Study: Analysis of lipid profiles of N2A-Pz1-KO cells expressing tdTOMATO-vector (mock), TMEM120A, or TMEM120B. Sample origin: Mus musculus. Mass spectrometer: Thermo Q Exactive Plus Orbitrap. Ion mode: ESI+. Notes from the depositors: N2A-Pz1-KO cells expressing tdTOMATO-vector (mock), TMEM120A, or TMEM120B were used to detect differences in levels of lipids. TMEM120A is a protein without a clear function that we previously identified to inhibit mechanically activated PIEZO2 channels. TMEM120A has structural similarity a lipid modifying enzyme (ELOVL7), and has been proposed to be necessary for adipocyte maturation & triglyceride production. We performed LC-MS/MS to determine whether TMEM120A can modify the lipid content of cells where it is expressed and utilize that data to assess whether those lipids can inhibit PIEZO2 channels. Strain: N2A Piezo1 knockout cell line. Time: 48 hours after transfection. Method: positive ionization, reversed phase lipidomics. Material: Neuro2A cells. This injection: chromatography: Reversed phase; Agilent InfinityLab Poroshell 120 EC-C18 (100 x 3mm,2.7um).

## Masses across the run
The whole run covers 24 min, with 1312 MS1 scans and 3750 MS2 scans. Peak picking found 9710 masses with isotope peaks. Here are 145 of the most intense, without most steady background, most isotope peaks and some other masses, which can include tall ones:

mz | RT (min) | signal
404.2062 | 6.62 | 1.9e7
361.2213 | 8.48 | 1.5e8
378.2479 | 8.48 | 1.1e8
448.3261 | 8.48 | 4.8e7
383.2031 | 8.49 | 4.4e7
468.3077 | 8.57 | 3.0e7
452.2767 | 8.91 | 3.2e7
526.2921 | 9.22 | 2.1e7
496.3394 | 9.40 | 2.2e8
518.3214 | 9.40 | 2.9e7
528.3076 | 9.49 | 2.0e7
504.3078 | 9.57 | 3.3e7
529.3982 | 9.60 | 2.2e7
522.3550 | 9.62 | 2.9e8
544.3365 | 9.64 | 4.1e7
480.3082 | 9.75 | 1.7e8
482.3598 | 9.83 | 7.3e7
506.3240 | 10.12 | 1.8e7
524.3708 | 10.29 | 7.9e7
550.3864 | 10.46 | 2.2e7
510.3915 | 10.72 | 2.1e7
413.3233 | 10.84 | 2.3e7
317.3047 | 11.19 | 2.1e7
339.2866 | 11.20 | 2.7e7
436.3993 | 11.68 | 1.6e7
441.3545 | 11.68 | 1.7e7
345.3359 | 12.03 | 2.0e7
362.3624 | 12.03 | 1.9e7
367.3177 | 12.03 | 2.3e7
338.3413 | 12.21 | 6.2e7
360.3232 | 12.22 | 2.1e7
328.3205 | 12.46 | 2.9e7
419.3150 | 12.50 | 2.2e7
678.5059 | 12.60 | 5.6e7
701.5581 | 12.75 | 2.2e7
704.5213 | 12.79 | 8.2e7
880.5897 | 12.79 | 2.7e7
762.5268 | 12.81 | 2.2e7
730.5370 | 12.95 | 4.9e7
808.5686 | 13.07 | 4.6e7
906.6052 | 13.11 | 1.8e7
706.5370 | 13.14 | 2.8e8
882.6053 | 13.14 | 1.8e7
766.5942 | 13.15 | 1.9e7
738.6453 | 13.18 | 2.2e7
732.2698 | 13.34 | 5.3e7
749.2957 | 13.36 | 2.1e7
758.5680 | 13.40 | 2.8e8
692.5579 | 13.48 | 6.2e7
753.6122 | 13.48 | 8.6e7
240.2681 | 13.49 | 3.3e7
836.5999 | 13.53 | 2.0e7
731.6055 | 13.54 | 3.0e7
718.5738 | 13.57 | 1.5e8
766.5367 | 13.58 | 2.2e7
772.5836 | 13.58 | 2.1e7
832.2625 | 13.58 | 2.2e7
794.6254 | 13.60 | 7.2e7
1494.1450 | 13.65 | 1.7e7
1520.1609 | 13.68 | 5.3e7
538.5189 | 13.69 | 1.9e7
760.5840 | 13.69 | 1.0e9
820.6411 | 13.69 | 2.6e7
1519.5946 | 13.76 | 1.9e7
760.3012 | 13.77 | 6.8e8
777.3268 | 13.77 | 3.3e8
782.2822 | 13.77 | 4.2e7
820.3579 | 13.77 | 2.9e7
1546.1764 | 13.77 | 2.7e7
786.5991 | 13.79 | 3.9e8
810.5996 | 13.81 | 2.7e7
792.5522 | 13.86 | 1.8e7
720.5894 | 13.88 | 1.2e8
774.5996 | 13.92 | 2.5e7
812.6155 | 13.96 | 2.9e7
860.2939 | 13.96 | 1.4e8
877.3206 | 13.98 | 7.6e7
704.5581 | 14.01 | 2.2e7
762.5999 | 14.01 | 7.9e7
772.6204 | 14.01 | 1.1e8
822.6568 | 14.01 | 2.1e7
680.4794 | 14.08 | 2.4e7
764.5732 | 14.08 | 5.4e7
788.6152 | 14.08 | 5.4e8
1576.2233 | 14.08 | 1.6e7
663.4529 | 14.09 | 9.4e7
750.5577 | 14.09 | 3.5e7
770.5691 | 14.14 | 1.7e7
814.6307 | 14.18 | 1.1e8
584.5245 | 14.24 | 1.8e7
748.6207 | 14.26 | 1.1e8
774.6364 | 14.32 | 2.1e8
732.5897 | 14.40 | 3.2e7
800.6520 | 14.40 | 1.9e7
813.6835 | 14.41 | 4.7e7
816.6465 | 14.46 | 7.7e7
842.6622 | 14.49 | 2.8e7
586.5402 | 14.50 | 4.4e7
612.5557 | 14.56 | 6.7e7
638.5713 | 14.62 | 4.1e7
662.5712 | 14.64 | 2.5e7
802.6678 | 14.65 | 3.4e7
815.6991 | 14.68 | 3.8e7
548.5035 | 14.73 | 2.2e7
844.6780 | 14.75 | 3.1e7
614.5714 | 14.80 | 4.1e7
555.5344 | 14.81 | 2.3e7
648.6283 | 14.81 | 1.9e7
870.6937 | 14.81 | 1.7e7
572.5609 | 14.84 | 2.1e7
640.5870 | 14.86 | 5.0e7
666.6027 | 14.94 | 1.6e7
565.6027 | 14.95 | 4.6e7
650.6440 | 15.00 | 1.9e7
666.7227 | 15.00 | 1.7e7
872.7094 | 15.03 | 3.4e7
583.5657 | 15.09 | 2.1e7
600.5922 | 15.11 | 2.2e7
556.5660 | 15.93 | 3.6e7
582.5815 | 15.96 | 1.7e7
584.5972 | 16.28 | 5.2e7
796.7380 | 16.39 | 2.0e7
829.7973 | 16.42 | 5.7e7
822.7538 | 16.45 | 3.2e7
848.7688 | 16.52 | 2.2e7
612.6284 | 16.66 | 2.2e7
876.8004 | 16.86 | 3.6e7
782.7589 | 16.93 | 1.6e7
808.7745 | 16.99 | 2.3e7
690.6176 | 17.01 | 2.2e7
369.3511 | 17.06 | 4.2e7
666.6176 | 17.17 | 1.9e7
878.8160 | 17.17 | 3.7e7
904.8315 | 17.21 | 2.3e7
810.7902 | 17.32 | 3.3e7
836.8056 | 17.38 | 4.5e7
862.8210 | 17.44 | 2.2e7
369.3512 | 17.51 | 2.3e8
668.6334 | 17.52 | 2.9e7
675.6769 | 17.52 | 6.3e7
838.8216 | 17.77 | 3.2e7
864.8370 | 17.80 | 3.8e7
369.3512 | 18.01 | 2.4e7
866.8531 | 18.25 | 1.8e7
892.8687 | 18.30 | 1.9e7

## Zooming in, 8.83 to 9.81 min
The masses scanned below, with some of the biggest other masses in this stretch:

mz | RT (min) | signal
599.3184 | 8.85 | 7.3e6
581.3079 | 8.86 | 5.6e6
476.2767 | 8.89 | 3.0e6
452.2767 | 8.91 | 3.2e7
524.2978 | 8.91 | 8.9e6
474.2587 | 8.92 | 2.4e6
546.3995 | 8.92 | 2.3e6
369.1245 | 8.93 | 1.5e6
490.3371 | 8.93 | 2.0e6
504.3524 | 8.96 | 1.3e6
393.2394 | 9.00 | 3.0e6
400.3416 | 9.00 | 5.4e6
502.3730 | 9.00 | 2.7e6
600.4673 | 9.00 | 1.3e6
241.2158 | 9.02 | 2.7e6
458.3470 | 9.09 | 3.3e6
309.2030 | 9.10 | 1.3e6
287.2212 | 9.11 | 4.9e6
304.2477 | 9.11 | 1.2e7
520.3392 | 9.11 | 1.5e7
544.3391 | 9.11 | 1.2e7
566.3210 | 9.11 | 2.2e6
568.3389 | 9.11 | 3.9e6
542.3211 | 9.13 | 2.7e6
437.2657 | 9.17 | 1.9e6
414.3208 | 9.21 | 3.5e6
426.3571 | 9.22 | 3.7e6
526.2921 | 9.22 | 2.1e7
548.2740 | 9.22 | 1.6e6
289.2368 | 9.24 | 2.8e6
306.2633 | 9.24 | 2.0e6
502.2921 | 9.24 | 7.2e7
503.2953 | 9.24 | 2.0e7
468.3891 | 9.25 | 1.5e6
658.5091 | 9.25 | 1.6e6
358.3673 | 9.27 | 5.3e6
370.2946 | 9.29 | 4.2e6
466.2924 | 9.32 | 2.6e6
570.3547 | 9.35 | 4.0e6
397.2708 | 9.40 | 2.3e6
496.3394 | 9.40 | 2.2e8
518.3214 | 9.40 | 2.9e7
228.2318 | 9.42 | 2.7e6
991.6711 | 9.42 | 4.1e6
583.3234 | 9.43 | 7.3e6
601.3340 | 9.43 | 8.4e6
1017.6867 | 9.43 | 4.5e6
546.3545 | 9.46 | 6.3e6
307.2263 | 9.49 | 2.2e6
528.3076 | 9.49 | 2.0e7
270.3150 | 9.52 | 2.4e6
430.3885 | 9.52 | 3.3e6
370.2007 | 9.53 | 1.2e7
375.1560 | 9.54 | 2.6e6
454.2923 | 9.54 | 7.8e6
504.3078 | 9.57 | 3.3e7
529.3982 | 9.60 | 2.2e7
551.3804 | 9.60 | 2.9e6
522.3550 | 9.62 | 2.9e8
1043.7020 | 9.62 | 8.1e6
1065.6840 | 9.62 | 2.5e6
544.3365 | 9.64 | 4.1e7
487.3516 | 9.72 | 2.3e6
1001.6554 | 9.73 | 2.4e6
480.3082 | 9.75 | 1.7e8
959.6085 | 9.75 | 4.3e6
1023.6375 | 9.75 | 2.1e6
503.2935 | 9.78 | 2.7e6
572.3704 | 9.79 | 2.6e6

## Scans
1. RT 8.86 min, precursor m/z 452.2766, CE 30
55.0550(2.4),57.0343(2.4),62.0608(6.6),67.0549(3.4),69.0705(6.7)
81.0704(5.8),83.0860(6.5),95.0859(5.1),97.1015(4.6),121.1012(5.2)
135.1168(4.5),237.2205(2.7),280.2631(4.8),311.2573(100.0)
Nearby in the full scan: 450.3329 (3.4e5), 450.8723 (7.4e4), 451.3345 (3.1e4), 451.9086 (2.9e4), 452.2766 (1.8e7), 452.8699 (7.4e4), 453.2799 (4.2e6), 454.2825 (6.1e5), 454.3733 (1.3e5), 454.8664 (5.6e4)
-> Fragments are those of a lysophosphatidylethanolamine. Mass fits LPE 16:1, C21H42NO7P, as [M+H]+.
Assigned peaks: 135.1168: C10H15+; 121.1012: C9H13+; 97.1015: C7H13+; 95.0859: C7H11+; 83.0860: C6H11+; 81.0704: C6H9+; 69.0705: C5H9+; 62.0608: C2H8NO+

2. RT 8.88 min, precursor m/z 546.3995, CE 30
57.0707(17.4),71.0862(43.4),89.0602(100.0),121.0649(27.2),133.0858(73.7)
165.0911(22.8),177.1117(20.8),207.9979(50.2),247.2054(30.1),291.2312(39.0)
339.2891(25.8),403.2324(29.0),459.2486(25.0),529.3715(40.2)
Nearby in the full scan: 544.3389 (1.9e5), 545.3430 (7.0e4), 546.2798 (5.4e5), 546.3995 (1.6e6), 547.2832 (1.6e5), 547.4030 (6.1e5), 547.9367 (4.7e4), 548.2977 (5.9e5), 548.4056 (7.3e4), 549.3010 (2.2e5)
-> [M+NH4]+ of C29H52O8; best candidate, uncertain: CCCCCCCCCc1ccc(OCCOCCOCCOCCOCCOCCOCCO)cc1. Class: Phenol ethers.
Assigned peaks: 247.2054: C17H27O+; 165.0911: C10H13O2+; 121.0649: C8H9O+; 71.0862: C5H11+; 57.0707: C4H9+
Possible structures for C29H52O8 [M+NH4]+ (probability): CCCCCCCCCc1ccc(OCCOCCOCCOCCOCCOCCOCCO)cc1 0.53; CCCCCCC(C)(C)c1ccc(OCCOCCOCCOCCOCCOCCOCCO)cc1 0.09; CCC(C)CCC(CC)c1ccc(OCCOCCOCCOCCOCCOCCOCCO)cc1 0.04; not listed 0.34

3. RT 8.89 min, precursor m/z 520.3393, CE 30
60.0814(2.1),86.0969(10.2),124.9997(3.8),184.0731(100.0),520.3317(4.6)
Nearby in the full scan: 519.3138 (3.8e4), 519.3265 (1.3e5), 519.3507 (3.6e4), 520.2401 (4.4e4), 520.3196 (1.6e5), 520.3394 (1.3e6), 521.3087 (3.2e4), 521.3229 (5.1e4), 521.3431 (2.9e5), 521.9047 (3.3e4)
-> Ion C26H51NO7P+, likely [M+H]+ of C26H50NO7P; structure open. Class: Glycerophospholipids.
Assigned peaks: 184.0731: C5H15NO4P+; 86.0969: C5H12N+

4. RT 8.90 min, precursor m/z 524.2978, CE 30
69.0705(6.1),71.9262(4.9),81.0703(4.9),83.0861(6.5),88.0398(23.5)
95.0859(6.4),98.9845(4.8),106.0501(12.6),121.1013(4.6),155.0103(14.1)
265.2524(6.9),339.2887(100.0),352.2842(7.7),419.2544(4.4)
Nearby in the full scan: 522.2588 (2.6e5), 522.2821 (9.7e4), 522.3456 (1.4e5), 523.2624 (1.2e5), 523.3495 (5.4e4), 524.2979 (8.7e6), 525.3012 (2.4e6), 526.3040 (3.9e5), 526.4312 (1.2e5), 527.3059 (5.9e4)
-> Ion formula C24H47NO9P+; adduct and structure open.

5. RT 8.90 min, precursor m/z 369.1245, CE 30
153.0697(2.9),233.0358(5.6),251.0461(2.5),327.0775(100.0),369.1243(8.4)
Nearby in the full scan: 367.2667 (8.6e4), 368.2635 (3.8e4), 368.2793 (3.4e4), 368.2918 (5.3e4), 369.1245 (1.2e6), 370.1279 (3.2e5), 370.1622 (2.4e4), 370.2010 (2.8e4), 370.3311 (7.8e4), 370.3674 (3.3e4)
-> [M+H]+ of C21H21O4P; best candidate, uncertain: 2-Isopropylphenyl diphenyl phosphate, CC(C)c1ccccc1OP(=O)(Oc1ccccc1)Oc1ccccc1.

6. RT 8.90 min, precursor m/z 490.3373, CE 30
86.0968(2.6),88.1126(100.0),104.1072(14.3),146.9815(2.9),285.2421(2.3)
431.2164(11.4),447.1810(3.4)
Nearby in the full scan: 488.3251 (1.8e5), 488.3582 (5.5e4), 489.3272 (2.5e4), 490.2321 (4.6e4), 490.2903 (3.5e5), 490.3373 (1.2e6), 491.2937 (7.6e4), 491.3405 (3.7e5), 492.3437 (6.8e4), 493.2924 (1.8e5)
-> Candidate ion formulas, none certain: C25H48NO8+, score 0.62. Small ions: 104.1072 C5H14NO+, 88.1126 C5H14N+.

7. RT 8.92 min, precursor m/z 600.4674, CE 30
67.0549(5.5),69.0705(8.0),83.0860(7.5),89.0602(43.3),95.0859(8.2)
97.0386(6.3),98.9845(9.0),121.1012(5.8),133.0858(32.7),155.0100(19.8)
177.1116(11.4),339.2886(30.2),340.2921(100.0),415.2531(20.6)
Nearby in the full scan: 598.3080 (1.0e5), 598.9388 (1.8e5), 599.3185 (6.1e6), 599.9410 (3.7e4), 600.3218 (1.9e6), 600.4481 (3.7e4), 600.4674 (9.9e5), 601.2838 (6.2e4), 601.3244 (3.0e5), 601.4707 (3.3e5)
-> Tentative composition C30H66NO10+. The spectrum may be mixed.

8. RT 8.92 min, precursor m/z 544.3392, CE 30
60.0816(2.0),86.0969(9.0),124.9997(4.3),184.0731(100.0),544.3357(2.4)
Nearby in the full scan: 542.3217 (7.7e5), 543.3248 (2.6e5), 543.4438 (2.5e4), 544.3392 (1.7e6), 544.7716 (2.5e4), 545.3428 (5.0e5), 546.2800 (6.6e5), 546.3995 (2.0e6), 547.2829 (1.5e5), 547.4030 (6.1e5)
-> Tentatively the lipid LPC 20:4 (C28H50NO7P, [M+H]+).
Assigned peaks: 544.3357: C28H51NO7P+ (precursor); 184.0731: C5H15NO4P+; 124.9997: C2H6O4P+; 86.0969: C5H12N+

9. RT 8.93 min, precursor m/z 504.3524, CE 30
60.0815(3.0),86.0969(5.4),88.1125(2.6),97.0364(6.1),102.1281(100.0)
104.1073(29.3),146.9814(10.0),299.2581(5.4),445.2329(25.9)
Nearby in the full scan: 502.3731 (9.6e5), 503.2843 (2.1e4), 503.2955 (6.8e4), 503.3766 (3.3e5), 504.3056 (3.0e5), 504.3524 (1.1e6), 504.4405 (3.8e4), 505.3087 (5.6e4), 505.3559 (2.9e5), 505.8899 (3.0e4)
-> Candidate ion formulas, none certain: C26H50NO8+, score 0.83. If C26H50NO8+: assigned ions: 299.2581 C18H35O3+, 104.1073 C5H14NO+, 102.1281 C6H16N+, 86.0969 C5H12N+.

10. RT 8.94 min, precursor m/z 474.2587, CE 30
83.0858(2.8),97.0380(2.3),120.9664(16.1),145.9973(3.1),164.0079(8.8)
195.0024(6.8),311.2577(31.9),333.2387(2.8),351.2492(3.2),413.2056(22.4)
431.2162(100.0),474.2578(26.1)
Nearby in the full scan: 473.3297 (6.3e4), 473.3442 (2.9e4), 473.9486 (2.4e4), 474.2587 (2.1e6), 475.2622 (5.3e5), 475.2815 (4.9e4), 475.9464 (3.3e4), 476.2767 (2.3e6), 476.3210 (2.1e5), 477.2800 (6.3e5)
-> Appears at about the same time as scan 1, and the two masses fit one molecule, C21H42NO7P, as [M+H]+ there and [M+Na]+ here. The ion is then C21H42NNaO7P+.

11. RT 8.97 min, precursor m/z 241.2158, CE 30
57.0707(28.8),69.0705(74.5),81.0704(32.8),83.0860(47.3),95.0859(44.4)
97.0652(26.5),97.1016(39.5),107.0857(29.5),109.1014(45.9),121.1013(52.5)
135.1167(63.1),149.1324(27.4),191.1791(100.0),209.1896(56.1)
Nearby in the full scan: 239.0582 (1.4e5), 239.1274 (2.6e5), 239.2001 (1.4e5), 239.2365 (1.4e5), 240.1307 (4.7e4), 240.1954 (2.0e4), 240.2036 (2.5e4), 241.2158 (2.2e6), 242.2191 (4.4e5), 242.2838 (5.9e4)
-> Ion C15H29O2+, likely [M+H]+ of C15H28O2; structure open. Class: Fatty Acyls.
Assigned peaks: 209.1896: C14H25O+ (CH4O lost); 191.1791: C14H23+; 121.1013: C9H13+; 109.1014: C8H13+ (C7H16O2 lost); 107.0857: C8H11+; 97.1016: C7H13+ (C8H16O2 lost); 97.0652: C6H9O+ (C9H20O lost); 95.0859: C7H11+ (C8H18O2 lost); 83.0860: C6H11+ (C9H18O2 lost); 81.0704: C6H9+ (C9H20O2 lost); 69.0705: C5H9+ (C10H20O2 lost); 57.0707: C4H9+ (C11H20O2 lost)

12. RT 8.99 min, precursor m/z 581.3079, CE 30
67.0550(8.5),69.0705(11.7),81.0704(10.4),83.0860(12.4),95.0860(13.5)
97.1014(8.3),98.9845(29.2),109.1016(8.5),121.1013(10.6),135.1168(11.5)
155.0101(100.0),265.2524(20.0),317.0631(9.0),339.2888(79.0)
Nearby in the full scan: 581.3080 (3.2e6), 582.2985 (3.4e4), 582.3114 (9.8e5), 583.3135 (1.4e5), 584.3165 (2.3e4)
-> Tentatively the lipid LPI 18:1 (C27H51O12P, [M+H-H2O]+).
Assigned peaks: 317.0631: C9H18O10P+; 265.2524: C18H33O+; 155.0101: C3H8O5P+; 135.1168: C10H15+; 121.1013: C9H13+; 109.1016: C8H13+; 98.9845: H4O4P+; 97.1014: C7H13+; 95.0860: C7H11+; 83.0860: C6H11+; 81.0704: C6H9+; 69.0705: C5H9+; 67.0550: C5H7+

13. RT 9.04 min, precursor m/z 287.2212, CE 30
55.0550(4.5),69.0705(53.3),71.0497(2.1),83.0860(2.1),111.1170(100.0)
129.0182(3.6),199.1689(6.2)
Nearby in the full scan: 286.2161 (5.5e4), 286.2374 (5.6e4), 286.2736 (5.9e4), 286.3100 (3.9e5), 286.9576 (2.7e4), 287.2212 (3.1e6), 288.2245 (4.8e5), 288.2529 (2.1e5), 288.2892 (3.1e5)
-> 2,2,4-Trimethyl-1,3-pentadienol diisobutyrate, C16H30O4, [M+H]+, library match (level 2). SMILES CC(C)C(=O)OCC(C)(C)C(OC(=O)C(C)C)C(C)C Isomers are not excluded. Compound class: Organic acids and derivatives / Carboxylic acids and derivatives.
Assigned peaks: 111.1170: C8H15+ (C8H16O4 lost); 71.0497: C4H7O+; 69.0705: C5H9+; 55.0550: C4H7+

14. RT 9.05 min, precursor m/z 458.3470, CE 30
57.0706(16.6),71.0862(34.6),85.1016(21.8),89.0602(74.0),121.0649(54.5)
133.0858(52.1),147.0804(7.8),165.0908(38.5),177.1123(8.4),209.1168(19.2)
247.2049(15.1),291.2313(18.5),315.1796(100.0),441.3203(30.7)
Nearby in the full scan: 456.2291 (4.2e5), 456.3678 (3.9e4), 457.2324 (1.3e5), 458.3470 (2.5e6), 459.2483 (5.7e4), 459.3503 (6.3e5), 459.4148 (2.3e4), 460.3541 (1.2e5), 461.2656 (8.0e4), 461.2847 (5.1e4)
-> Ion formula C25H48NO6+; adduct and structure open. Class: Benzene and substituted derivatives.
Assigned peaks: 209.1168: C12H17O3+; 165.0908: C10H13O2+; 147.0804: C10H11O+; 121.0649: C8H9O+; 85.1016: C6H13+; 71.0862: C5H11+; 57.0706: C4H9+

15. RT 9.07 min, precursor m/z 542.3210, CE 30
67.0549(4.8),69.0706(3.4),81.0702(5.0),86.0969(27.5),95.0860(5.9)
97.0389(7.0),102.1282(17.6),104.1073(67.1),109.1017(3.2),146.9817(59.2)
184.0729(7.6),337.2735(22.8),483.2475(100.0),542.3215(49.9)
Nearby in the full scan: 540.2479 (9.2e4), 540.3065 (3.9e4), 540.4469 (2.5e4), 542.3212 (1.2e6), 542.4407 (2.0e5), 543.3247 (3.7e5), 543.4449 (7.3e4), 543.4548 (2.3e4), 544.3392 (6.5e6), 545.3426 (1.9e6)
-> Elutes with scan 3, and the two masses fit one molecule, C26H50NO7P, as [M+H]+ there and [M+Na]+ here. That would make the ion C26H50NNaO7P+.
Assigned peaks: 542.3215: C26H50NNaO7P+ (precursor); 337.2735: C21H37O3+; 146.9817: C2H5NaO4P+; 104.1073: C5H14NO+; 102.1282: C6H16N+; 95.0860: C7H11+; 86.0969: C5H12N+; 81.0702: C6H9+; 67.0549: C5H7+

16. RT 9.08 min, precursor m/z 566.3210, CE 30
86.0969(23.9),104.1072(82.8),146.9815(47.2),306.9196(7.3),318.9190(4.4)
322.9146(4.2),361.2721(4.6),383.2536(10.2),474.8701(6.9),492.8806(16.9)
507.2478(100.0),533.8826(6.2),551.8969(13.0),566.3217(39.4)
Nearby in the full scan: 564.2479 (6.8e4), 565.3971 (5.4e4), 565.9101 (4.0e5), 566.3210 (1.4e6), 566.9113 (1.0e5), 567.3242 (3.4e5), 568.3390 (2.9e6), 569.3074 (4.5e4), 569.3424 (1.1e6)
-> Elutes with scan 8, and together they fit one molecule, C28H50NO7P, as [M+H]+ there and [M+Na]+ here. So this ion is probably C28H50NNaO7P+.
Assigned peaks: 566.3217: C28H50NNaO7P+ (precursor); 361.2721: C21H38NaO3+; 146.9815: C2H5NaO4P+; 104.1072: C5H14NO+; 86.0969: C5H12N+

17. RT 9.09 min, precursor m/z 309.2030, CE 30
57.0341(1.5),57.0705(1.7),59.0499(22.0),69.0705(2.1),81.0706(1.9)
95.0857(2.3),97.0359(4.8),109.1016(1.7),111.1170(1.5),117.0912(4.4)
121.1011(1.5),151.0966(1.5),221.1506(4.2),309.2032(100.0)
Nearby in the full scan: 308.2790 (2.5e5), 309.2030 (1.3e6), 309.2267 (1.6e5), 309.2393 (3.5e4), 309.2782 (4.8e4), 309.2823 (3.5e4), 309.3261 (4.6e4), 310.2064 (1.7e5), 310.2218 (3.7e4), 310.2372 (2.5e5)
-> Elutes with scan 13, and the two masses fit one molecule, C16H30O4, as [M+H]+ there and [M+Na]+ here. [M+Na]+ of C16H30O4; best candidate, uncertain: 2,2,4-Trimethyl-1,3-pentadienol diisobutyrate, CC(C)C(=O)OCC(C)(C)C(OC(=O)C(C)C)C(C)C.
Assigned peaks: 309.2032: C16H30NaO4+ (precursor); 151.0966: C6H15O4+ (C10H15Na lost); 121.1011: C9H13+; 117.0912: C6H13O2+ (C10H17NaO2 lost); 111.1170: C8H15+ (C8H15NaO4 lost); 109.1016: C8H13+; 95.0857: C7H11+; 81.0706: C6H9+; 69.0705: C5H9+; 59.0499: C3H7O+; 57.0705: C4H9+; 57.0341: C3H5O+
Possible structures for C16H30O4 [M+Na]+ (probability): 2,2,4-Trimethyl-1,3-pentadienol diisobutyrate, CC(C)C(=O)OCC(C)(C)C(OC(=O)C(C)C)C(C)C 0.62; (3-butanoyloxy-2,2,4-trimethylpentyl) butanoate, CCCC(=O)OCC(C)(C)C(OC(=O)CCC)C(C)C 0.06; 2,4,4-trimethylpentane-1,3-diyl bis(2-methylpropanoate), CC(C)C(=O)OCC(C)C(OC(=O)C(C)C)C(C)(C)C 0.06; not listed 0.26

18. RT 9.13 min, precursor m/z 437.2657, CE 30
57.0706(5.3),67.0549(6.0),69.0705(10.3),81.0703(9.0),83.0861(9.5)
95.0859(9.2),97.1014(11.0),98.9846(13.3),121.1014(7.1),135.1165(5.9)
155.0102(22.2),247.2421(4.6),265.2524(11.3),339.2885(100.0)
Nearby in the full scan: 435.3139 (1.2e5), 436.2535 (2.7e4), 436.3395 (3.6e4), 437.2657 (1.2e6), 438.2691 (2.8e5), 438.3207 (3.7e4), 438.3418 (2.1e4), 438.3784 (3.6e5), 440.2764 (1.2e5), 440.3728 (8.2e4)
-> Ion formula C21H42O7P+; adduct and structure open.

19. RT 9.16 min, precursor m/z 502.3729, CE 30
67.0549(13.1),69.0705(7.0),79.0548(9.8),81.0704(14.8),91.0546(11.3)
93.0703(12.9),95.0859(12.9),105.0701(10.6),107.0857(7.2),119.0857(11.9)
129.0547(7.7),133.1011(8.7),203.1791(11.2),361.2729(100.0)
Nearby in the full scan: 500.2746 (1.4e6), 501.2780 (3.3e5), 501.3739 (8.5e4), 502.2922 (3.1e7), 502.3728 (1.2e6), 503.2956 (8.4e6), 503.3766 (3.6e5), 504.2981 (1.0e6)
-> Ion formula C27H52NO7+; adduct and structure open. This scan alone may not settle the call. Some main peaks are unassigned, so the spectrum may be mixed. The spectrum may be mixed.

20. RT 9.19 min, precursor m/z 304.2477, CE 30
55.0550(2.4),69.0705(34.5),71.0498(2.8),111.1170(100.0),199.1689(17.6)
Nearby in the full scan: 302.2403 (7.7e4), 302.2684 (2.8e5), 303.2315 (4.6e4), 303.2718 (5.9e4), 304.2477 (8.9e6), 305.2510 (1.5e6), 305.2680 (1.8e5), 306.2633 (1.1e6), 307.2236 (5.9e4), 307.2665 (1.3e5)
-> Appears at about the same time as scan 13, and together they fit one molecule, C16H30O4, as [M+H]+ there and [M+NH4]+ here. [M+NH4]+ of C16H30O4, probably 2,2,4-Trimethyl-1,3-pentadienol diisobutyrate, CC(C)C(=O)OCC(C)(C)C(OC(=O)C(C)C)C(C)C. Class: Carboxylic acids and derivatives.
Assigned peaks: 199.1689: C12H23O2+ (C4H11NO2 lost); 111.1170: C8H15+ (C8H19NO4 lost); 69.0705: C5H9+
Possible structures for C16H30O4 [M+NH4]+ (probability): 2,2,4-Trimethyl-1,3-pentadienol diisobutyrate, CC(C)C(=O)OCC(C)(C)C(OC(=O)C(C)C)C(C)C 0.87; (3-butanoyloxy-2,2,4-trimethylpentyl) butanoate, CCCC(=O)OCC(C)(C)C(OC(=O)CCC)C(C)C 0.04; not listed 0.09

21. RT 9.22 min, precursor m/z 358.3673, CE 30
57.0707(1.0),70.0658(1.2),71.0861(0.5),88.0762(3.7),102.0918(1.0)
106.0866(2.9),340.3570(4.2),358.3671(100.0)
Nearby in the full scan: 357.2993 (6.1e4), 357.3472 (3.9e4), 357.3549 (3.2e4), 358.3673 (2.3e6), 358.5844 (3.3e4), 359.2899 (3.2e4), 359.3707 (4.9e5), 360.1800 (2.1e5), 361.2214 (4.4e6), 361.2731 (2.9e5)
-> Ion formula C22H48NO2+; adduct and structure open.
Assigned peaks: 358.3671: C22H48NO2+ (precursor); 71.0861: C5H11+; 57.0707: C4H9+

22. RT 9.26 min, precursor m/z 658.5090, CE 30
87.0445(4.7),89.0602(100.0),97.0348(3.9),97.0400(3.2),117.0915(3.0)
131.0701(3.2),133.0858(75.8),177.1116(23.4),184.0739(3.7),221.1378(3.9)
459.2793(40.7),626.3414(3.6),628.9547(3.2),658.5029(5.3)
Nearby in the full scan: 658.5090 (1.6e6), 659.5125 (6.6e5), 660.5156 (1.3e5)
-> Ion C33H72NO11+, likely [M+NH4]+ of C33H68O11; structure open. Class: Organooxygen compounds.
Assigned peaks: 177.1116: C8H17O4+; 133.0858: C6H13O3+; 89.0602: C4H9O2+; 87.0445: C4H7O2+
Possible structures for C33H68O11 [M+NH4]+ (probability): C13-Alcohol-10-ethoxylate, CCCCCCCCCCCCCOCCOCCOCCOCCOCCOCCOCCOCCOCCOCCO 0.23; CCCCCCCCCCCC(C)OCCOCCOCCOCCOCCOCCOCCOCCOCCOCCO 0.20; CC(C)CCCCCCCCCCOCCOCCOCCOCCOCCOCCOCCOCCOCCOCCO 0.05; not listed 0.52

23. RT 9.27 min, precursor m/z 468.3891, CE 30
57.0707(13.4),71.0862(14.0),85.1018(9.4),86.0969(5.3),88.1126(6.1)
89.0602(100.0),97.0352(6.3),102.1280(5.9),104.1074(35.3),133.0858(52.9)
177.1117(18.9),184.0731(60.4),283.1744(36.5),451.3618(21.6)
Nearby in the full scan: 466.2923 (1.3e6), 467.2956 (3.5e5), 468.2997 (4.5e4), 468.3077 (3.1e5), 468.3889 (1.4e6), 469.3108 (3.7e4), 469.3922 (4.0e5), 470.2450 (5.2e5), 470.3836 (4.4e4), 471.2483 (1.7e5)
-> Small ions: 133.0858 C6H13O3+, 104.1074 C5H14NO+, 102.1280 C6H16N+, 89.0602 C4H9O2+, 88.1126 C5H14N+, 86.0969 C5H12N+, 85.1018 C6H13+. Possible markers: 133.0858 (polyethylene glycol unit), 104.1074 (choline), 89.0602 (polyethylene glycol unit).

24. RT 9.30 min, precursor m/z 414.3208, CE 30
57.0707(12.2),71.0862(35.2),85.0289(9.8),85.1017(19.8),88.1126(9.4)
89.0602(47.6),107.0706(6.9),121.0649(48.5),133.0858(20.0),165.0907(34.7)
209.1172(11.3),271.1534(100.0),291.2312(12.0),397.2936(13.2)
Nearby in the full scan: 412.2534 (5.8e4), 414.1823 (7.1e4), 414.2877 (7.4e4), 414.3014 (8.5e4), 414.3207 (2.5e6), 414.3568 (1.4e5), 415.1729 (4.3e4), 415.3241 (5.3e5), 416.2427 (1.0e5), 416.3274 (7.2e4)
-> Ion formula C23H44NO5+; adduct and structure open.
Assigned peaks: 209.1172: C12H17O3+; 165.0907: C10H13O2+; 121.0649: C8H9O+; 107.0706: C4H11O3+; 85.1017: C6H13+; 85.0289: C4H5O2+; 71.0862: C5H11+; 57.0707: C4H9+

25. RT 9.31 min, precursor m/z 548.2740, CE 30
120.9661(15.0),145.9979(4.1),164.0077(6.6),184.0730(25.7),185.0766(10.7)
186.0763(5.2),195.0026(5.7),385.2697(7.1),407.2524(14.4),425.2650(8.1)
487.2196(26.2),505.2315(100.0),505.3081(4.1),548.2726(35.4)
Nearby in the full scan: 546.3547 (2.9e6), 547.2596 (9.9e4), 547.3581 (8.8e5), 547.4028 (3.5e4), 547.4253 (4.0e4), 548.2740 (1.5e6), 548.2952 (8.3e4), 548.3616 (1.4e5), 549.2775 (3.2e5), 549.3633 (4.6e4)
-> Ion formula C27H44NNaO7P+; adduct and structure open.

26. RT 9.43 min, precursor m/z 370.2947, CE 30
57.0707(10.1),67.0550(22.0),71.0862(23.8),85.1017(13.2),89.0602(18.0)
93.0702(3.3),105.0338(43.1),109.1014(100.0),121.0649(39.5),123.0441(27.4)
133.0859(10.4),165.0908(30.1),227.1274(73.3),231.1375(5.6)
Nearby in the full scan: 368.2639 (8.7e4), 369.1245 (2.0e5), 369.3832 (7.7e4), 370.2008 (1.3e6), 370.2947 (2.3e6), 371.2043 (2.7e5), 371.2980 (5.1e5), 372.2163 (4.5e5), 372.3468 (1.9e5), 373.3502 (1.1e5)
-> Ion C21H40NO4+, likely [M+NH4]+ of C21H36O4; structure open.
Assigned peaks: 227.1274: C12H19O4+ (C9H21N lost); 165.0908: C10H13O2+; 123.0441: C7H7O2+; 121.0649: C8H9O+; 109.1014: C8H13+; 105.0338: C7H5O+; 85.1017: C6H13+; 71.0862: C5H11+; 67.0550: C5H7+; 57.0707: C4H9+
Possible structures for C21H36O4 [M+NH4]+ (probability): CCCCCCC(C)(C)c1ccc(OCCOCCOCCO)cc1 0.25; 2-[2-[2-(4-nonylphenoxy)ethoxy]ethoxy]ethanol, CCCCCCCCCc1ccc(OCCOCCOCCO)cc1 0.10; not listed 0.65

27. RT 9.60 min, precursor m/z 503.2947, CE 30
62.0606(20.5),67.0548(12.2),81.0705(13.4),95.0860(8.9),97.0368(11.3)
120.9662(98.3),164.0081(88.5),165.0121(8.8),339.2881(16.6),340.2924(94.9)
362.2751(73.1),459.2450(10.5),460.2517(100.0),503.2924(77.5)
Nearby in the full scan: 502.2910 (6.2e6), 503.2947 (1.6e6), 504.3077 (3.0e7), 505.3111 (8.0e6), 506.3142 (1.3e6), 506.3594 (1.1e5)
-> Tentative composition C23H46NNaO7P+. The selected precursor is its M+1 isotope peak.

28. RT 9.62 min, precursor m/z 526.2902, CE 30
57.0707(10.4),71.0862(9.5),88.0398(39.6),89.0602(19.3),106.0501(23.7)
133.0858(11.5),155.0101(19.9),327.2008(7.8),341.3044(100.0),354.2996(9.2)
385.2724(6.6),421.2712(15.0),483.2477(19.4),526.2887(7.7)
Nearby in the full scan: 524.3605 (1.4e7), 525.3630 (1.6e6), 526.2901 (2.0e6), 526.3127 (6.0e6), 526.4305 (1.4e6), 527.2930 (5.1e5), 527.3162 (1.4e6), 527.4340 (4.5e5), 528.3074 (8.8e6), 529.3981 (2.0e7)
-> Tentative composition C25H46NNaO7P+. Class: Glycerophospholipids. This scan alone may not settle the call. The spectrum may be mixed.
Assigned peaks: 526.2887: C25H46NNaO7P+ (precursor); 354.2996: C19H41NNaO3+ (C6H5O4P lost); 106.0501: C3H8NO3+; 88.0398: C3H6NO2+; 71.0862: C5H11+; 57.0707: C4H9+

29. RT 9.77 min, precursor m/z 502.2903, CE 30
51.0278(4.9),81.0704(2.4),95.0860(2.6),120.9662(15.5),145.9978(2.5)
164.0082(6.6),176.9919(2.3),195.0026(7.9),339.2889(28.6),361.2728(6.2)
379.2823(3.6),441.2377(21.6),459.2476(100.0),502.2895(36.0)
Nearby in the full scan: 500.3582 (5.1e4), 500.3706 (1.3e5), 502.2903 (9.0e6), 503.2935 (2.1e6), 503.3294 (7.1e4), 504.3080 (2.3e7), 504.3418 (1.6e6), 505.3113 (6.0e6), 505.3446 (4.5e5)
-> Ion formula C23H46NNaO7P+; adduct and structure open.

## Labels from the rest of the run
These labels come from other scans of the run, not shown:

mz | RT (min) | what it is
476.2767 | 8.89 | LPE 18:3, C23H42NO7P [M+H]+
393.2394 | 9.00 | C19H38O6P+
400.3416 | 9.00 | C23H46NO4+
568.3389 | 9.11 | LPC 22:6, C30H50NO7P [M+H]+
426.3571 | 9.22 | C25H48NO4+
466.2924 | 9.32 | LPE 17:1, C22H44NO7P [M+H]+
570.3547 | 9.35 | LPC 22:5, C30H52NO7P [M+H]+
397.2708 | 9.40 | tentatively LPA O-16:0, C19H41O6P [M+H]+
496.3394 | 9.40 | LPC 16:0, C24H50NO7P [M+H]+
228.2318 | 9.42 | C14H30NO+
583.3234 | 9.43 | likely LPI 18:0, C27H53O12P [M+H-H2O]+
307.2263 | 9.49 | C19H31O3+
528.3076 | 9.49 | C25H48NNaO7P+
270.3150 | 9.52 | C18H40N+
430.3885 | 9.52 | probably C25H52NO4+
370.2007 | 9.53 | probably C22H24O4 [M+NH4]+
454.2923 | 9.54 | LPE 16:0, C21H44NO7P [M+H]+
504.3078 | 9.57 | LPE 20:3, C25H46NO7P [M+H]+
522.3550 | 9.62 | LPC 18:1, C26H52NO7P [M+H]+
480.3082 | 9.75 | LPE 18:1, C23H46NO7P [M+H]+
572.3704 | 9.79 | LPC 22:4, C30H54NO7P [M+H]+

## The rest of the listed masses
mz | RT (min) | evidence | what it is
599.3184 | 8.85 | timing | probably [M+H]+ of the molecule that gives 581.3079 (tentatively LPI 18:1)
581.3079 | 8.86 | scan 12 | tentatively LPI 18:1, C27H51O12P [M+H-H2O]+
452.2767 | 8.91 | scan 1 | LPE 16:1, C21H42NO7P [M+H]+
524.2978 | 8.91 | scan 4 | probably C24H47NO9P+
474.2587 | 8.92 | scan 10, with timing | probably [M+Na]+ of the molecule that gives 452.2767 (LPE 16:1)
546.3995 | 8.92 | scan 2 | tentatively CCCCCCCCCc1ccc(OCCOCCOCCOCCOCCOCCOCCO)cc1, C29H52O8 [M+NH4]+, usually a lab contaminant
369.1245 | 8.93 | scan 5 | tentatively 2-Isopropylphenyl diphenyl phosphate, C21H21O4P [M+H]+, usually a lab contaminant
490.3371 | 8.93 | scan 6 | unassigned
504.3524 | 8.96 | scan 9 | unassigned
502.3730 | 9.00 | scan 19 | probably C27H52NO7+ (the spectrum may be mixed), in a PEG-type series, so probably a contaminant
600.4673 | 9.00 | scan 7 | tentatively C30H66NO10+ (the spectrum may be mixed), in a PEG-type series, so probably a contaminant
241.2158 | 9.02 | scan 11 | probably C15H28O2 [M+H]+
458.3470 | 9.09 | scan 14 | C25H48NO6+, in a PEG-type series, so probably a contaminant
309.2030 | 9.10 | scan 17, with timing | probably [M+Na]+ of the molecule that gives 304.2477 (C16H30O4), usually a lab contaminant
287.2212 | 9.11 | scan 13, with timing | probably [M+H]+ of the molecule that gives 304.2477 (C16H30O4), usually a lab contaminant
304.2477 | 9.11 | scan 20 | likely 2,2,4-Trimethyl-1,3-pentadienol diisobutyrate, C16H30O4 [M+NH4]+, usually a lab contaminant
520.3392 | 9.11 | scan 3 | probably C26H50NO7P [M+H]+
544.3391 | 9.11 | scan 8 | tentatively LPC 20:4, C28H50NO7P [M+H]+
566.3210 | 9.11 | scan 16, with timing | probably [M+Na]+ of the molecule that gives 544.3391 (tentatively LPC 20:4)
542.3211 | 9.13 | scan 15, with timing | probably [M+Na]+ of the molecule that gives 520.3392 (C26H50NO7P)
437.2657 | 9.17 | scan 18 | probably C21H42O7P+
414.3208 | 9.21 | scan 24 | C23H44NO5+, in a PEG-type series, so probably a contaminant
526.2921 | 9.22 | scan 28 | tentatively C25H46NNaO7P+ (the spectrum may be mixed)
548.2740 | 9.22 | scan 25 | probably C27H44NNaO7P+
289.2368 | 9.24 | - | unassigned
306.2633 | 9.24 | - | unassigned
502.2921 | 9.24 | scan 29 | probably C23H46NNaO7P+
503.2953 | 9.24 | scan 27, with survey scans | probably an isotope peak of 502.2921
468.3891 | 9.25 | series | probably an ethoxylated polymer, one of a series 44.026 Da apart in neutral mass
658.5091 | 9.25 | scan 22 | probably C33H68O11 [M+NH4]+
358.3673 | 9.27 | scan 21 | C22H48NO2+
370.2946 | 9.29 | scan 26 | probably C21H36O4 [M+NH4]+, in a PEG-type series, so probably a contaminant
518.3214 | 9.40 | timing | probably [M+Na]+ of the molecule that gives 496.3394 (LPC 16:0)
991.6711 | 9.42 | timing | probably [2M+H]+ of the molecule that gives 496.3394 (LPC 16:0)
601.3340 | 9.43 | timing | probably [M+H]+ of the molecule that gives 583.3234 (likely LPI 18:0)
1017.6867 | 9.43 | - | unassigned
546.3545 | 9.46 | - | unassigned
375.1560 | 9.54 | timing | probably [M+Na]+ of the molecule that gives 370.2007 (C22H24O4)
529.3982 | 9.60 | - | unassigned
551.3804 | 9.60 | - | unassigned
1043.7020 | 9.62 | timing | probably [2M+H]+ of the molecule that gives 522.3550 (LPC 18:1)
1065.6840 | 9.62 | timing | probably [2M+Na]+ of the molecule that gives 522.3550 (LPC 18:1)
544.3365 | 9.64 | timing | probably [M+Na]+ of the molecule that gives 522.3550 (LPC 18:1)
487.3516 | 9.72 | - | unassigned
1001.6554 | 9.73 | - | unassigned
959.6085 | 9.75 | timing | probably [2M+H]+ of the molecule that gives 480.3082 (LPE 18:1)
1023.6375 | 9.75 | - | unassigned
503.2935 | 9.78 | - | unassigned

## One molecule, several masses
- At 8.86 min, 2 masses probably come from one molecule, tentatively LPI 18:1 (C27H51O12P): 581.3079 [M+H-H2O]+ and 599.3184 [M+H]+.
- At 8.91 min, 2 masses probably come from one molecule, LPE 16:1 (C21H42NO7P): 452.2767 [M+H]+ and 474.2587 [M+Na]+.
- At 9.11 min, 3 masses probably come from one molecule, likely 2,2,4-Trimethyl-1,3-pentadienol diisobutyrate (C16H30O4), usually a lab contaminant: 304.2477 [M+NH4]+, 287.2212 [M+H]+ and 309.2030 [M+Na]+.
- At 9.11 min, 2 masses probably come from one molecule, tentatively LPC 20:4 (C28H50NO7P): 544.3391 [M+H]+ and 566.3210 [M+Na]+.
- At 9.11 min, 2 masses probably come from one molecule, C26H50NO7P: 520.3392 [M+H]+ and 542.3211 [M+Na]+.
- At 9.40 min, 3 masses probably come from one molecule, LPC 16:0 (C24H50NO7P): 496.3394 [M+H]+, 518.3214 [M+Na]+ and 991.6711 [2M+H]+.
- At 9.43 min, 2 masses probably come from one molecule, likely LPI 18:0 (C27H53O12P): 583.3234 [M+H-H2O]+ and 601.3340 [M+H]+.
- At 9.53 min, 2 masses probably come from one molecule, C22H24O4: 370.2007 [M+NH4]+ and 375.1560 [M+Na]+.
- At 9.62 min, 4 masses probably come from one molecule, LPC 18:1 (C26H52NO7P): 522.3550 [M+H]+, 544.3365 [M+Na]+, 1043.7020 [2M+H]+ and 1065.6840 [2M+Na]+.
- At 9.75 min, 2 masses probably come from one molecule, LPE 18:1 (C23H46NO7P): 480.3082 [M+H]+ and 959.6085 [2M+H]+.